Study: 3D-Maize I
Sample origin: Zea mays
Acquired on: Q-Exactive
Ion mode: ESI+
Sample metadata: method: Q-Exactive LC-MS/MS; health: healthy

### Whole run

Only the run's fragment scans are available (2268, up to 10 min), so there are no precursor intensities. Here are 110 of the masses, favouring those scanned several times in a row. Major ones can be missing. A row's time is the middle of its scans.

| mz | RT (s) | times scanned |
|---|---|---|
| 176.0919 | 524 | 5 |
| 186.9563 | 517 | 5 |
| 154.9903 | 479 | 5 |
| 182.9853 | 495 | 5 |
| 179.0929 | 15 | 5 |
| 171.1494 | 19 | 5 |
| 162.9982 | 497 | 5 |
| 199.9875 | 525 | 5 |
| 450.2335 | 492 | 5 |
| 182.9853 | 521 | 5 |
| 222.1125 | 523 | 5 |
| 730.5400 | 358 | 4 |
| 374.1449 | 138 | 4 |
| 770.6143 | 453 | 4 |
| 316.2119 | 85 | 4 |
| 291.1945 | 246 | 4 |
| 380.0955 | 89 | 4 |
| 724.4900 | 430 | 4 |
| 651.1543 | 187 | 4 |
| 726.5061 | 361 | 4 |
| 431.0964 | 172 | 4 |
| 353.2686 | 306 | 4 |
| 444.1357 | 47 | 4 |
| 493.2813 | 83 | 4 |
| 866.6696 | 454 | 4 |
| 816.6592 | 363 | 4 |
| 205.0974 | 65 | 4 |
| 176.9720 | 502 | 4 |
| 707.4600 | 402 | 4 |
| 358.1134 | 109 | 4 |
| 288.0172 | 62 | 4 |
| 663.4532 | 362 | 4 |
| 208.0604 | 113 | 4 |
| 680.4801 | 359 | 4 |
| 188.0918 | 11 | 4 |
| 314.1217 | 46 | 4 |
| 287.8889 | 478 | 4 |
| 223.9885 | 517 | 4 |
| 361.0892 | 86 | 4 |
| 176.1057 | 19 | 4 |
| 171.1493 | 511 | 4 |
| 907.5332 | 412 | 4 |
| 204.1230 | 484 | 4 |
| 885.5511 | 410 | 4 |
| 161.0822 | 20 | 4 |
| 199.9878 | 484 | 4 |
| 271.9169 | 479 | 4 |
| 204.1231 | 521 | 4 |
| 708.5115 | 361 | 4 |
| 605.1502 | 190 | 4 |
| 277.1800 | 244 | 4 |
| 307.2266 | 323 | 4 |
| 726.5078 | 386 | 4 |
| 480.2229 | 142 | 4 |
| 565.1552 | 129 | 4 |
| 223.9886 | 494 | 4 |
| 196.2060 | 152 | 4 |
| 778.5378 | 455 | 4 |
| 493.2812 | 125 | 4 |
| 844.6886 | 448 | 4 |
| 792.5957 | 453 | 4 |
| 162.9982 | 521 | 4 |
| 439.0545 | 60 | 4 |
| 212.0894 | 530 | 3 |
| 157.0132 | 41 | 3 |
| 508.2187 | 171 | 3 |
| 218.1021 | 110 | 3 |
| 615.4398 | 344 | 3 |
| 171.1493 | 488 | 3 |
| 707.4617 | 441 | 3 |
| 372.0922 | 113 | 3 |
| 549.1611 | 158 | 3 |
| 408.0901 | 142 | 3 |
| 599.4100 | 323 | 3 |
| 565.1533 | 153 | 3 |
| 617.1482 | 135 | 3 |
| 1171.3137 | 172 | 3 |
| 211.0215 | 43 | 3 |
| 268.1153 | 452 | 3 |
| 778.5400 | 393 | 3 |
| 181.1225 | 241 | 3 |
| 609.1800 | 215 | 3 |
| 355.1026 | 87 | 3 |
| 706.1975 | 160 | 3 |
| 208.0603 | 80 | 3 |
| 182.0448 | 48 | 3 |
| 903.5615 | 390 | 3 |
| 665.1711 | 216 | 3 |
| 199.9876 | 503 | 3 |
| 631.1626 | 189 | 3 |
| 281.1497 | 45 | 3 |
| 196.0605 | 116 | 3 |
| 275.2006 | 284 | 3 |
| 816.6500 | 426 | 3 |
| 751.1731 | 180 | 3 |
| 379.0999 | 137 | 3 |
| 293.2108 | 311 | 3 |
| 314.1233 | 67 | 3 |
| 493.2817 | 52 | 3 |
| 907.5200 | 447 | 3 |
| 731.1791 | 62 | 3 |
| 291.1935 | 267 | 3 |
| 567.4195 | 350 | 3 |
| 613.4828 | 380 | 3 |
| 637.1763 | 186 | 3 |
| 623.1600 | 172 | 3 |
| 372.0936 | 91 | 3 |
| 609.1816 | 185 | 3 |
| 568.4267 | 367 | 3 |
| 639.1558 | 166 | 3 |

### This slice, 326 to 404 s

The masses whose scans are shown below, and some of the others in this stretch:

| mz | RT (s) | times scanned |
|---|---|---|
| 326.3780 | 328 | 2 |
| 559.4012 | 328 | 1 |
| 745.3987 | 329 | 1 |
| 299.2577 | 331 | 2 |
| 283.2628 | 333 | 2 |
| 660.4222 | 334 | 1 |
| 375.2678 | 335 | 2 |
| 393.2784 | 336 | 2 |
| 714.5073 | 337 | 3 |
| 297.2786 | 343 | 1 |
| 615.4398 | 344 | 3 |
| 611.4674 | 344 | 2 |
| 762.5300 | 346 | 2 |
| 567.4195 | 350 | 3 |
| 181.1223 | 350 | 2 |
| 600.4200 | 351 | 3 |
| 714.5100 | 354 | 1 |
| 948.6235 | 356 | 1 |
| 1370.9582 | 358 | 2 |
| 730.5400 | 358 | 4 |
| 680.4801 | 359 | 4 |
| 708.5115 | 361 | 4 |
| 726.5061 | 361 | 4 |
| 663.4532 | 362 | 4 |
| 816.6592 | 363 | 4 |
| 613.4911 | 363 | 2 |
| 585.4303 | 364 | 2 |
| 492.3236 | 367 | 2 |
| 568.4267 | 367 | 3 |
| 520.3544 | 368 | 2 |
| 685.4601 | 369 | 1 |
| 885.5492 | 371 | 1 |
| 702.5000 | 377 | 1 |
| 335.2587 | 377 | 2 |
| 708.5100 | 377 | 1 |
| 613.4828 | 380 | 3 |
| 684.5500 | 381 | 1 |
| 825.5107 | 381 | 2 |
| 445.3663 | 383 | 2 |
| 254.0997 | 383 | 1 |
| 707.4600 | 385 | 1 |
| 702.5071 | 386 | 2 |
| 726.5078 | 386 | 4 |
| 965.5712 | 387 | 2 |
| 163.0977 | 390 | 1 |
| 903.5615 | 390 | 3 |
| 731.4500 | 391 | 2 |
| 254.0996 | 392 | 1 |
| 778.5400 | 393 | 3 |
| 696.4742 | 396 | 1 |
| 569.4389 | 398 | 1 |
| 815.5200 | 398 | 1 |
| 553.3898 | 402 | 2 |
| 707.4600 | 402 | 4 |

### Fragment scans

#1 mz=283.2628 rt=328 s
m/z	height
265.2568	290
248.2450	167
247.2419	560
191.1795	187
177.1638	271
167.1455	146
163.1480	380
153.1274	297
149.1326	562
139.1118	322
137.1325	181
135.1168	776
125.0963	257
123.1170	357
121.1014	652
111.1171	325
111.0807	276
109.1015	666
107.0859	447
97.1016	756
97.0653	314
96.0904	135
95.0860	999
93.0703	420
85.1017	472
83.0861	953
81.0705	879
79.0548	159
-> Composition C18H35O2+; not identified further.
Peak formulas, by exact mass:
247.2419 = C18H31+ loss of 2 H2O
153.1274 = C10H17O+
149.1326 = C11H17+
139.1118 = C9H15O+
137.1325 = C10H17+
135.1168 = C10H15+
125.0963 = C8H13O+
123.1170 = C9H15+
121.1014 = C9H13+
111.1171 = C8H15+
111.0807 = C7H11O+
109.1015 = C8H13+
107.0859 = C8H11+
97.1016 = C7H13+
97.0653 = C6H9O+
95.0860 = C7H11+
93.0703 = C7H9+
85.1017 = C6H13+
83.0861 = C6H11+
81.0705 = C6H9+
79.0548 = C6H7+

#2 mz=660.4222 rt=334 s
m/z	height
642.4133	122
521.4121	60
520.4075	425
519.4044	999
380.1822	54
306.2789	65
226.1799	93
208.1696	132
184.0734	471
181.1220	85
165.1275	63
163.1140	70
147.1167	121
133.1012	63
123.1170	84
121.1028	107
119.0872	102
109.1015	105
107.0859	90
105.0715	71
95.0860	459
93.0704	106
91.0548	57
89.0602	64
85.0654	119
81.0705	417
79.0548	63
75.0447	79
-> Composition C34H63NO9P+; not identified further. Likely class: Glycerophospholipids.
Peak formulas, by exact mass:
642.4133 = C34H61NO8P+ loss of H2O
519.4044 = C32H55O5+
306.2789 = C20H36NO+
226.1799 = C13H24NO2+
208.1696 = C13H22NO+
184.0734 = C5H15NO4P+
181.1220 = C11H17O2+
165.1275 = C11H17O+
147.1167 = C11H15+
133.1012 = C10H13+
123.1170 = C9H15+
109.1015 = C8H13+
107.0859 = C8H11+
95.0860 = C7H11+
93.0704 = C7H9+
91.0548 = C7H7+
85.0654 = C5H9O+
81.0705 = C6H9+
79.0548 = C6H7+
75.0447 = C3H7O2+

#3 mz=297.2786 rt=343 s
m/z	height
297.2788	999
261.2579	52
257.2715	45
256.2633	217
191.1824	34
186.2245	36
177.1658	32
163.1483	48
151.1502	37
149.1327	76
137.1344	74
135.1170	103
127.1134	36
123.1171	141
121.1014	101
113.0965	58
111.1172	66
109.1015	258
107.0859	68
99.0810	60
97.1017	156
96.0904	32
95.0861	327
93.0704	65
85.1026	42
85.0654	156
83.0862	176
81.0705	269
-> C19H37O2+; most likely C19H36O2 as [M+H]+. No structure assigned.
Peak formulas, by exact mass:
297.2788 = C19H37O2+ precursor
261.2579 = C19H33+ loss of 2 H2O
163.1483 = C12H19+
149.1327 = C11H17+
135.1170 = C10H15+
123.1171 = C9H15+
121.1014 = C9H13+
113.0965 = C7H13O+
111.1172 = C8H15+
109.1015 = C8H13+
107.0859 = C8H11+
99.0810 = C6H11O+
97.1017 = C7H13+
95.0861 = C7H11+
93.0704 = C7H9+
85.0654 = C5H9O+
83.0862 = C6H11+
81.0705 = C6H9+

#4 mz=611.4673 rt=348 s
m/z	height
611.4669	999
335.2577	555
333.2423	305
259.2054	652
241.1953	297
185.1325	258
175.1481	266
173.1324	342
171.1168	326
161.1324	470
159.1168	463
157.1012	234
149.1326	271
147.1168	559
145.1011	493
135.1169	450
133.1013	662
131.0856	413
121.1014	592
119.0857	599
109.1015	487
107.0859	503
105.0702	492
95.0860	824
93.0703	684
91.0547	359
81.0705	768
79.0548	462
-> Composition C39H63O5+; not identified further.
Peak formulas, by exact mass:
611.4669 = C39H63O5+ precursor
335.2577 = C21H35O3+
333.2423 = C21H33O3+
259.2054 = C18H27O+
241.1953 = C18H25+
185.1325 = C14H17+
175.1481 = C13H19+
173.1324 = C13H17+
171.1168 = C13H15+
161.1324 = C12H17+
159.1168 = C12H15+
157.1012 = C12H13+
149.1326 = C11H17+
147.1168 = C11H15+
145.1011 = C11H13+
135.1169 = C10H15+
133.1013 = C10H13+
131.0856 = C10H11+
121.1014 = C9H13+
119.0857 = C9H11+
109.1015 = C8H13+
107.0859 = C8H11+
105.0702 = C8H9+
95.0860 = C7H11+
93.0703 = C7H9+
91.0547 = C7H7+
81.0705 = C6H9+
79.0548 = C6H7+

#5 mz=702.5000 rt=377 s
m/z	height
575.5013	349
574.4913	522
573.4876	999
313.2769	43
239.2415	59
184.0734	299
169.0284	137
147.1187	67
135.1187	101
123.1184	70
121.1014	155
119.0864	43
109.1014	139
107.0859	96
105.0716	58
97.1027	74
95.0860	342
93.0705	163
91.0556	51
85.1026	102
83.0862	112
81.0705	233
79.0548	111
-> Small ions: 121.1014 C9H13+, 109.1014 C8H13+, 107.0859 C8H11+, 95.0860 C7H11+, 93.0705 C7H9+, 83.0862 C6H11+, 81.0705 C6H9+, 79.0548 C6H7+.

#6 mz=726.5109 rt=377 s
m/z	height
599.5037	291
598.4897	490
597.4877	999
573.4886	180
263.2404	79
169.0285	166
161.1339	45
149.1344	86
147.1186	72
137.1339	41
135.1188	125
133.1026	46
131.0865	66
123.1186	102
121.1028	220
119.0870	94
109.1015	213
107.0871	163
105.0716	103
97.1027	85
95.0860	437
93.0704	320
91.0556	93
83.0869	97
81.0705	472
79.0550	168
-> Composition C40H73NO8P+; not identified further. Likely class: Glycerophospholipids.
Peak formulas, by exact mass:
599.5037 = C39H67O4+
573.4886 = C37H65O4+
161.1339 = C12H17+
137.1339 = C10H17+
133.1026 = C10H13+
131.0865 = C10H11+
109.1015 = C8H13+
95.0860 = C7H11+
93.0704 = C7H9+
81.0705 = C6H9+
79.0550 = C6H7+

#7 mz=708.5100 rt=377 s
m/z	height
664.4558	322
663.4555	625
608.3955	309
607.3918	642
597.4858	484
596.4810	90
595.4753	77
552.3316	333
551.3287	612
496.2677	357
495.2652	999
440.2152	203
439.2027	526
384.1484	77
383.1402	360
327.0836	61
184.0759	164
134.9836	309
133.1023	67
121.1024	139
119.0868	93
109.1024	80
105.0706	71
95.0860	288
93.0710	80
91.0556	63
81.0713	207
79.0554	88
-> Precursor loses C2H7N to 663.4555. Small ions: 133.1023 C10H13+, 105.0706 C8H9+, 95.0860 C7H11+.

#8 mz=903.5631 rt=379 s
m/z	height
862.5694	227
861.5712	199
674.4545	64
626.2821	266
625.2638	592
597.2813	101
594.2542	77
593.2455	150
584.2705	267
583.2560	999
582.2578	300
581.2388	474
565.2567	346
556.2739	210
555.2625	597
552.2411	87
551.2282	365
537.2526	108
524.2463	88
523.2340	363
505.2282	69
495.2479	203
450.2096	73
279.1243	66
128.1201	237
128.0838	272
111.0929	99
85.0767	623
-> Tentative composition C55H75N4O7+. The call may need more than this one scan.
Chance of each structure for C55H74N4O7 [M+H]+:
C=Cc1c(C)c2cc3nc(c4c5nc(cc6[nH]c(cc1[nH]2)c(C)c6CC)C(C)=C5C(=O)OC4(O)C(=O)OC)C(CCC(=O)OCC=C(C)CCCC(C)CCCC(C)CCCC(C)C)C3C: 0.10
something else: 0.90
Peak formulas, by exact mass:
861.5712 = C54H75N3O6+•
674.4545 = C41H60N3O5+
584.2705 = C38H36N2O4+•
583.2560 = C33H35N4O6+
581.2388 = C33H33N4O6+
565.2567 = C34H35N3O5+•
556.2739 = C37H36N2O3+•
555.2625 = C32H35N4O5+
552.2411 = C34H34NO6+
551.2282 = C32H31N4O5+
524.2463 = C33H34NO5+
523.2340 = C31H31N4O4+
111.0929 = C6H11N2+
85.0767 = C4H9N2+

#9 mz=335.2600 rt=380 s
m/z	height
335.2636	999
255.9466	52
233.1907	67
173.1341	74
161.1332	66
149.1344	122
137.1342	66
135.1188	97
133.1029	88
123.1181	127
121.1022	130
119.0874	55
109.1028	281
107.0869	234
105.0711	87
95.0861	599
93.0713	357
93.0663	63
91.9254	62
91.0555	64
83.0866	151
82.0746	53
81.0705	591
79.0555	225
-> Small ions: 161.1332 C12H17+, 121.1022 C9H13+, 95.0861 C7H11+, 81.0705 C6H9+.

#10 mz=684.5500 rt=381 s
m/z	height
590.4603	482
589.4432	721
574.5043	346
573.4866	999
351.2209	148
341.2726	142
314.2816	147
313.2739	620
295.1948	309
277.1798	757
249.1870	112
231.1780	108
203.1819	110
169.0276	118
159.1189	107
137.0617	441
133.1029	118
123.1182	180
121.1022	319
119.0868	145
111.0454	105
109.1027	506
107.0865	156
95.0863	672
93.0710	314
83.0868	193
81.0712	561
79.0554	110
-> Small ions: 121.1022 C9H13+, 107.0865 C8H11+, 95.0863 C7H11+.

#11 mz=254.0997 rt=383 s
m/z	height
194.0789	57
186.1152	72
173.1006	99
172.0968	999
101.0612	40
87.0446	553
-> [M+Na]+ of C10H17NO5; best candidate, uncertain: 2-[acetyl(2-acetyloxyethyl)amino]ethyl acetate, CC(=O)OCCN(CCOC(C)=O)C(C)=O. Likely class: Carboxylic acids and derivatives.
Chance of each structure for C10H17NO5 [M+Na]+:
2-[acetyl(2-acetyloxyethyl)amino]ethyl acetate, CC(=O)OCCN(CCOC(C)=O)C(C)=O: 0.65
something else: 0.35
Peak formulas, by exact mass:
194.0789 = C8H13NNaO3+ loss of C2H4O2
172.0968 = C8H14NO3+ loss of C2H3NaO2
87.0446 = C4H7O2+

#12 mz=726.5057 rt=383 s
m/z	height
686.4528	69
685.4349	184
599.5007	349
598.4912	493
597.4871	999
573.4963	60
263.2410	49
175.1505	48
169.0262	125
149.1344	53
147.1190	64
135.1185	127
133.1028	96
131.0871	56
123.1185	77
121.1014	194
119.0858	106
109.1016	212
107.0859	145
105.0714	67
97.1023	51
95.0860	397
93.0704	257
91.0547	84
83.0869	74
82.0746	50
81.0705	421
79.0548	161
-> Composition C40H73NO8P+; not identified further. Likely class: Glycerophospholipids.
Peak formulas, by exact mass:
169.0262 = C4H10O5P+
121.1014 = C9H13+
119.0858 = C9H11+
109.1016 = C8H13+
107.0859 = C8H11+
97.1023 = C7H13+
95.0860 = C7H11+
93.0704 = C7H9+
91.0547 = C7H7+
81.0705 = C6H9+
79.0548 = C6H7+

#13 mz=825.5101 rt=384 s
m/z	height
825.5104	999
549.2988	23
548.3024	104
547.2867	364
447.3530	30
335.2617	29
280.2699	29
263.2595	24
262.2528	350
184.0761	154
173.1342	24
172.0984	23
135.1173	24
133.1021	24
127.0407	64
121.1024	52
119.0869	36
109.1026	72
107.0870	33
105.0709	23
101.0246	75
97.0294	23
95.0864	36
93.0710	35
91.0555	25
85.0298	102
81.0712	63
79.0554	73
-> Small ions: 135.1173 C10H15+, 133.1021 C10H13+, 97.0294 C5H5O2+, 95.0864 C7H11+.

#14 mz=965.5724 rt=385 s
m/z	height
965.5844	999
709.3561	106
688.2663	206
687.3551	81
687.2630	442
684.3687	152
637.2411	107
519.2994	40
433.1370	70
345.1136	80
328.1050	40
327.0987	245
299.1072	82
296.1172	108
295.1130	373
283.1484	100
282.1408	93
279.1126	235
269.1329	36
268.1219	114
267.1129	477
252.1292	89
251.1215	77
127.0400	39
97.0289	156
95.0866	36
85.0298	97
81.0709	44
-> Small ions: 127.0400 C6H7O3+, 97.0289 C5H5O2+.

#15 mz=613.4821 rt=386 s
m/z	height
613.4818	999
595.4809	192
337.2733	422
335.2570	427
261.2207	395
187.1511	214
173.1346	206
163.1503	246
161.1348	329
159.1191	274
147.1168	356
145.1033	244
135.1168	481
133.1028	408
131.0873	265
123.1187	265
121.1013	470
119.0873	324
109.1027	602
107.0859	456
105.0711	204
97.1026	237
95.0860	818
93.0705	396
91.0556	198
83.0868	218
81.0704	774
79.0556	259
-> Composition C39H65O5+; not identified further. A better scan would help confirm this.

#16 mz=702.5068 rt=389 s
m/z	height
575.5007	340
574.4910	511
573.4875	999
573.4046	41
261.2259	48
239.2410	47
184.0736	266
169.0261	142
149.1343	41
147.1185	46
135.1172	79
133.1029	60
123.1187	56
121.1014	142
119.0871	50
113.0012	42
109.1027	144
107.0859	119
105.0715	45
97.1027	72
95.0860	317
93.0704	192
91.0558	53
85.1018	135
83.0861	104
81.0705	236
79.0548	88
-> Tentative composition C38H73NO8P+.
Peak formulas, by exact mass:
573.4875 = C37H65O4+
184.0736 = C5H15NO4P+
169.0261 = C4H10O5P+
135.1172 = C10H15+
121.1014 = C9H13+
107.0859 = C8H11+
95.0860 = C7H11+
93.0704 = C7H9+
85.1018 = C6H13+
83.0861 = C6H11+
81.0705 = C6H9+
79.0548 = C6H7+

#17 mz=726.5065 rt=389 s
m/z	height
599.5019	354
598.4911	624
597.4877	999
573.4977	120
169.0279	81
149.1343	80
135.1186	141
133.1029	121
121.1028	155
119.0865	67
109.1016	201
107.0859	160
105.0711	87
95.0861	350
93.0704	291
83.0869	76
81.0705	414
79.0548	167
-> Composition C40H73NO8P+; not identified further. Likely class: Glycerophospholipids.
Peak formulas, by exact mass:
119.0865 = C9H11+
109.1016 = C8H13+
107.0859 = C8H11+
105.0711 = C8H9+
95.0861 = C7H11+
93.0704 = C7H9+
81.0705 = C6H9+
79.0548 = C6H7+

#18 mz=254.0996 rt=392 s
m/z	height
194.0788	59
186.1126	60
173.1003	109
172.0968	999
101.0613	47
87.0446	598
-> [M+Na]+ of C10H17NO5; best candidate, uncertain: 2-[acetyl(2-acetyloxyethyl)amino]ethyl acetate, CC(=O)OCCN(CCOC(C)=O)C(C)=O. Likely class: Carboxylic acids and derivatives.
Chance of each structure for C10H17NO5 [M+Na]+:
2-[acetyl(2-acetyloxyethyl)amino]ethyl acetate, CC(=O)OCCN(CCOC(C)=O)C(C)=O: 0.65
something else: 0.35
Peak formulas, by exact mass:
194.0788 = C8H13NNaO3+ loss of C2H4O2
186.1126 = C9H16NO3+ loss of CHNaO2
172.0968 = C8H14NO3+ loss of C2H3NaO2
87.0446 = C4H7O2+

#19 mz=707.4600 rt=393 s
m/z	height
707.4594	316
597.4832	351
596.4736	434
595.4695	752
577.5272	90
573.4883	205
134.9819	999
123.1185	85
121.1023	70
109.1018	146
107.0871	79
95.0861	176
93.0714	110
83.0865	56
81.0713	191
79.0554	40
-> Tentative composition C38H69NaO8P+. A better scan would help confirm this.
Chance of each structure for C38H69O8P [M+Na]+:
CCC=CCC=CCC=CCCCCCCCC(=O)OC(COC(=O)CCCCCCCCCCCCCCC)COP(=O)(O)OC: 0.12
CCCC=CCC=CCCCCCCCC(=O)OC(COC(=O)CCCCCCCC=CCCCCCCCC)COP(=O)(O)OC: 0.04
CCC=CCC=CCC=CCCCCCCCCCC(=O)OC(COC(=O)CCCCCCCCCCCCC)COP(=O)(O)OC: 0.04
something else: 0.80
Peak formulas, by exact mass:
707.4594 = C38H69NaO8P+ precursor
134.9819 = CH5NaO4P+
121.1023 = C9H13+
109.1018 = C8H13+
95.0861 = C7H11+
83.0865 = C6H11+
79.0554 = C6H7+

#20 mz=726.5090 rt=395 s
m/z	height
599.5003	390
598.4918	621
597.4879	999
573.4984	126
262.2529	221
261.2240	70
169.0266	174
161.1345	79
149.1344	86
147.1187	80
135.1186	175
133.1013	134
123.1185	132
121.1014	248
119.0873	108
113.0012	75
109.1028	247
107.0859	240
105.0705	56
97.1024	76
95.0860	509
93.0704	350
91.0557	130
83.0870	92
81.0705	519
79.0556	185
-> Composition C40H73NO8P+; not identified further. Likely class: Glycerophospholipids.
Peak formulas, by exact mass:
262.2529 = C18H32N+
169.0266 = C4H10O5P+
133.1013 = C10H13+
121.1014 = C9H13+
107.0859 = C8H11+
105.0705 = C8H9+
97.1024 = C7H13+
95.0860 = C7H11+
93.0704 = C7H9+
81.0705 = C6H9+

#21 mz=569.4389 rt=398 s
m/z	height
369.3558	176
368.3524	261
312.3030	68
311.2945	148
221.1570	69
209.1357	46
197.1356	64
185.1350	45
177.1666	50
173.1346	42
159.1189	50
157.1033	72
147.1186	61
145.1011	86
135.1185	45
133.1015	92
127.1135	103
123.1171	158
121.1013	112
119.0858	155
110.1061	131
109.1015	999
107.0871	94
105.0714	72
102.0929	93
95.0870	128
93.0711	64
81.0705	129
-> C40H57O2+; most likely C40H56O2 as [M+H]+. No structure assigned. Likely class: Prenol lipids.
Peak formulas, by exact mass:
311.2945 = C20H39O2+
145.1011 = C11H13+
133.1015 = C10H13+
123.1171 = C9H15+
121.1013 = C9H13+
119.0858 = C9H11+
109.1015 = C8H13+
93.0711 = C7H9+
81.0705 = C6H9+

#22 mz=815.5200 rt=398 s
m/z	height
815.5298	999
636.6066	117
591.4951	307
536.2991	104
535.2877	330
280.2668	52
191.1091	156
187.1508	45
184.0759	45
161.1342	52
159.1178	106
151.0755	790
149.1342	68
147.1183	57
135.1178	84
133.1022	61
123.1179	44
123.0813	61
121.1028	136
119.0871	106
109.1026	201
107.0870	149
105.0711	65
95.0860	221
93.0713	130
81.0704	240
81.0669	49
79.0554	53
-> Small ions: 159.1178 C12H15+, 135.1178 C10H15+, 133.1022 C10H13+, 123.1179 C9H15+, 123.0813 C8H11O+, 95.0860 C7H11+, 81.0704 C6H9+.

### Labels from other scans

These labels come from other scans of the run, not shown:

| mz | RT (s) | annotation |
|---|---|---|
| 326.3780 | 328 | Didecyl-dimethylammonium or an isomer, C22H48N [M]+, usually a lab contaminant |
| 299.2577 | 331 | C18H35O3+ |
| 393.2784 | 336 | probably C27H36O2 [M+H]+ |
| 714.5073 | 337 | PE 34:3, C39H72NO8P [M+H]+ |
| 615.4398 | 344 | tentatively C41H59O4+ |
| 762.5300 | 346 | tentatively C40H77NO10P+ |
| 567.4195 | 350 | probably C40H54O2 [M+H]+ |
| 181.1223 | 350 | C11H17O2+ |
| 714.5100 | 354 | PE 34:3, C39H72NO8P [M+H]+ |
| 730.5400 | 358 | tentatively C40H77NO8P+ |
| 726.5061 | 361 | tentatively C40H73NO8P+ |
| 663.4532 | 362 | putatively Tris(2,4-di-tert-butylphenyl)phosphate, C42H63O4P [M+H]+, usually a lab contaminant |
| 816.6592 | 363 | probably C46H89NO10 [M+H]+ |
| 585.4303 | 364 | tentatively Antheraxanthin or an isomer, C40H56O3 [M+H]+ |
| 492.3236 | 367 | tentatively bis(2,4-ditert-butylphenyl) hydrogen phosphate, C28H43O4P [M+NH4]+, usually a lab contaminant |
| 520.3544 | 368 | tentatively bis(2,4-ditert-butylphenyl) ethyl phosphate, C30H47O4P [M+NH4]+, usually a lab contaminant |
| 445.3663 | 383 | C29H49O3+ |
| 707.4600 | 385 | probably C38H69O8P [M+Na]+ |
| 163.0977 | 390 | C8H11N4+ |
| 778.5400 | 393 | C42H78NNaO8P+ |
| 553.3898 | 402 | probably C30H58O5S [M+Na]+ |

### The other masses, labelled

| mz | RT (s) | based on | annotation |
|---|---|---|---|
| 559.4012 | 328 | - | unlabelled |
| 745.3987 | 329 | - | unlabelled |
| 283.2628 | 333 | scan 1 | C18H35O2+ |
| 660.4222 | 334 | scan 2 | C34H63NO9P+ |
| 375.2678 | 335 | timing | probably [M+H-H2O]+ of the molecule that gives 393.2784 (C27H36O2) |
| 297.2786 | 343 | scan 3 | probably C19H36O2 [M+H]+ |
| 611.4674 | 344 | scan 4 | C39H63O5+ |
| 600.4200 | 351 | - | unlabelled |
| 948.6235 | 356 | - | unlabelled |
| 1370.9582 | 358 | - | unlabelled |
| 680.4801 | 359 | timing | probably [M+NH4]+ of the molecule that gives 663.4532 (putatively Tris(2,4-di-tert-butylphenyl)phosphate), usually a lab contaminant |
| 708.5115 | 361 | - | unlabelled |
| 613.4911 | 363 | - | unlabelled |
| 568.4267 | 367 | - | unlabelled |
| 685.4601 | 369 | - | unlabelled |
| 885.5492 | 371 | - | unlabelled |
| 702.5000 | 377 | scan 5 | unlabelled |
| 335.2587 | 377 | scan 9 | unlabelled |
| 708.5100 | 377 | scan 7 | unlabelled |
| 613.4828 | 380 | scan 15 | probably C39H65O5+ |
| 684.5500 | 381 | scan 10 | unlabelled |
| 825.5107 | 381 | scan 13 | unlabelled |
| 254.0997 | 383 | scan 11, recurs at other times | tentatively 2-[acetyl(2-acetyloxyethyl)amino]ethyl acetate, C10H17NO5 [M+Na]+, usually a lab contaminant (perhaps background, or a peak's tail) |
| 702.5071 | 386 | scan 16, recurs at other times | tentatively C38H73NO8P+ (perhaps background, or a peak's tail) |
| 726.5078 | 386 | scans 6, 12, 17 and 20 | C40H73NO8P+ |
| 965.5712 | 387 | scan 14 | unlabelled |
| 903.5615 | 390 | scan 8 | tentatively C55H75N4O7+ |
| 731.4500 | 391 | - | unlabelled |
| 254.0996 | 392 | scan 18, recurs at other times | tentatively 2-[acetyl(2-acetyloxyethyl)amino]ethyl acetate, C10H17NO5 [M+Na]+, usually a lab contaminant (perhaps background, or a peak's tail) |
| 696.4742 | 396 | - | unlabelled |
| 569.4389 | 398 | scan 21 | probably C40H56O2 [M+H]+ |
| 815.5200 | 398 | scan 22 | unlabelled |
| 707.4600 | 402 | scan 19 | tentatively C38H69NaO8P+ |

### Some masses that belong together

- At 336 s, 2 masses probably come from one molecule, C27H36O2: 393.2784 [M+H]+ and 375.2678 [M+H-H2O]+.
- At 362 s, 2 masses probably come from one molecule, putatively Tris(2,4-di-tert-butylphenyl)phosphate (C42H63O4P), usually a lab contaminant: 663.4532 [M+H]+ and 680.4801 [M+NH4]+.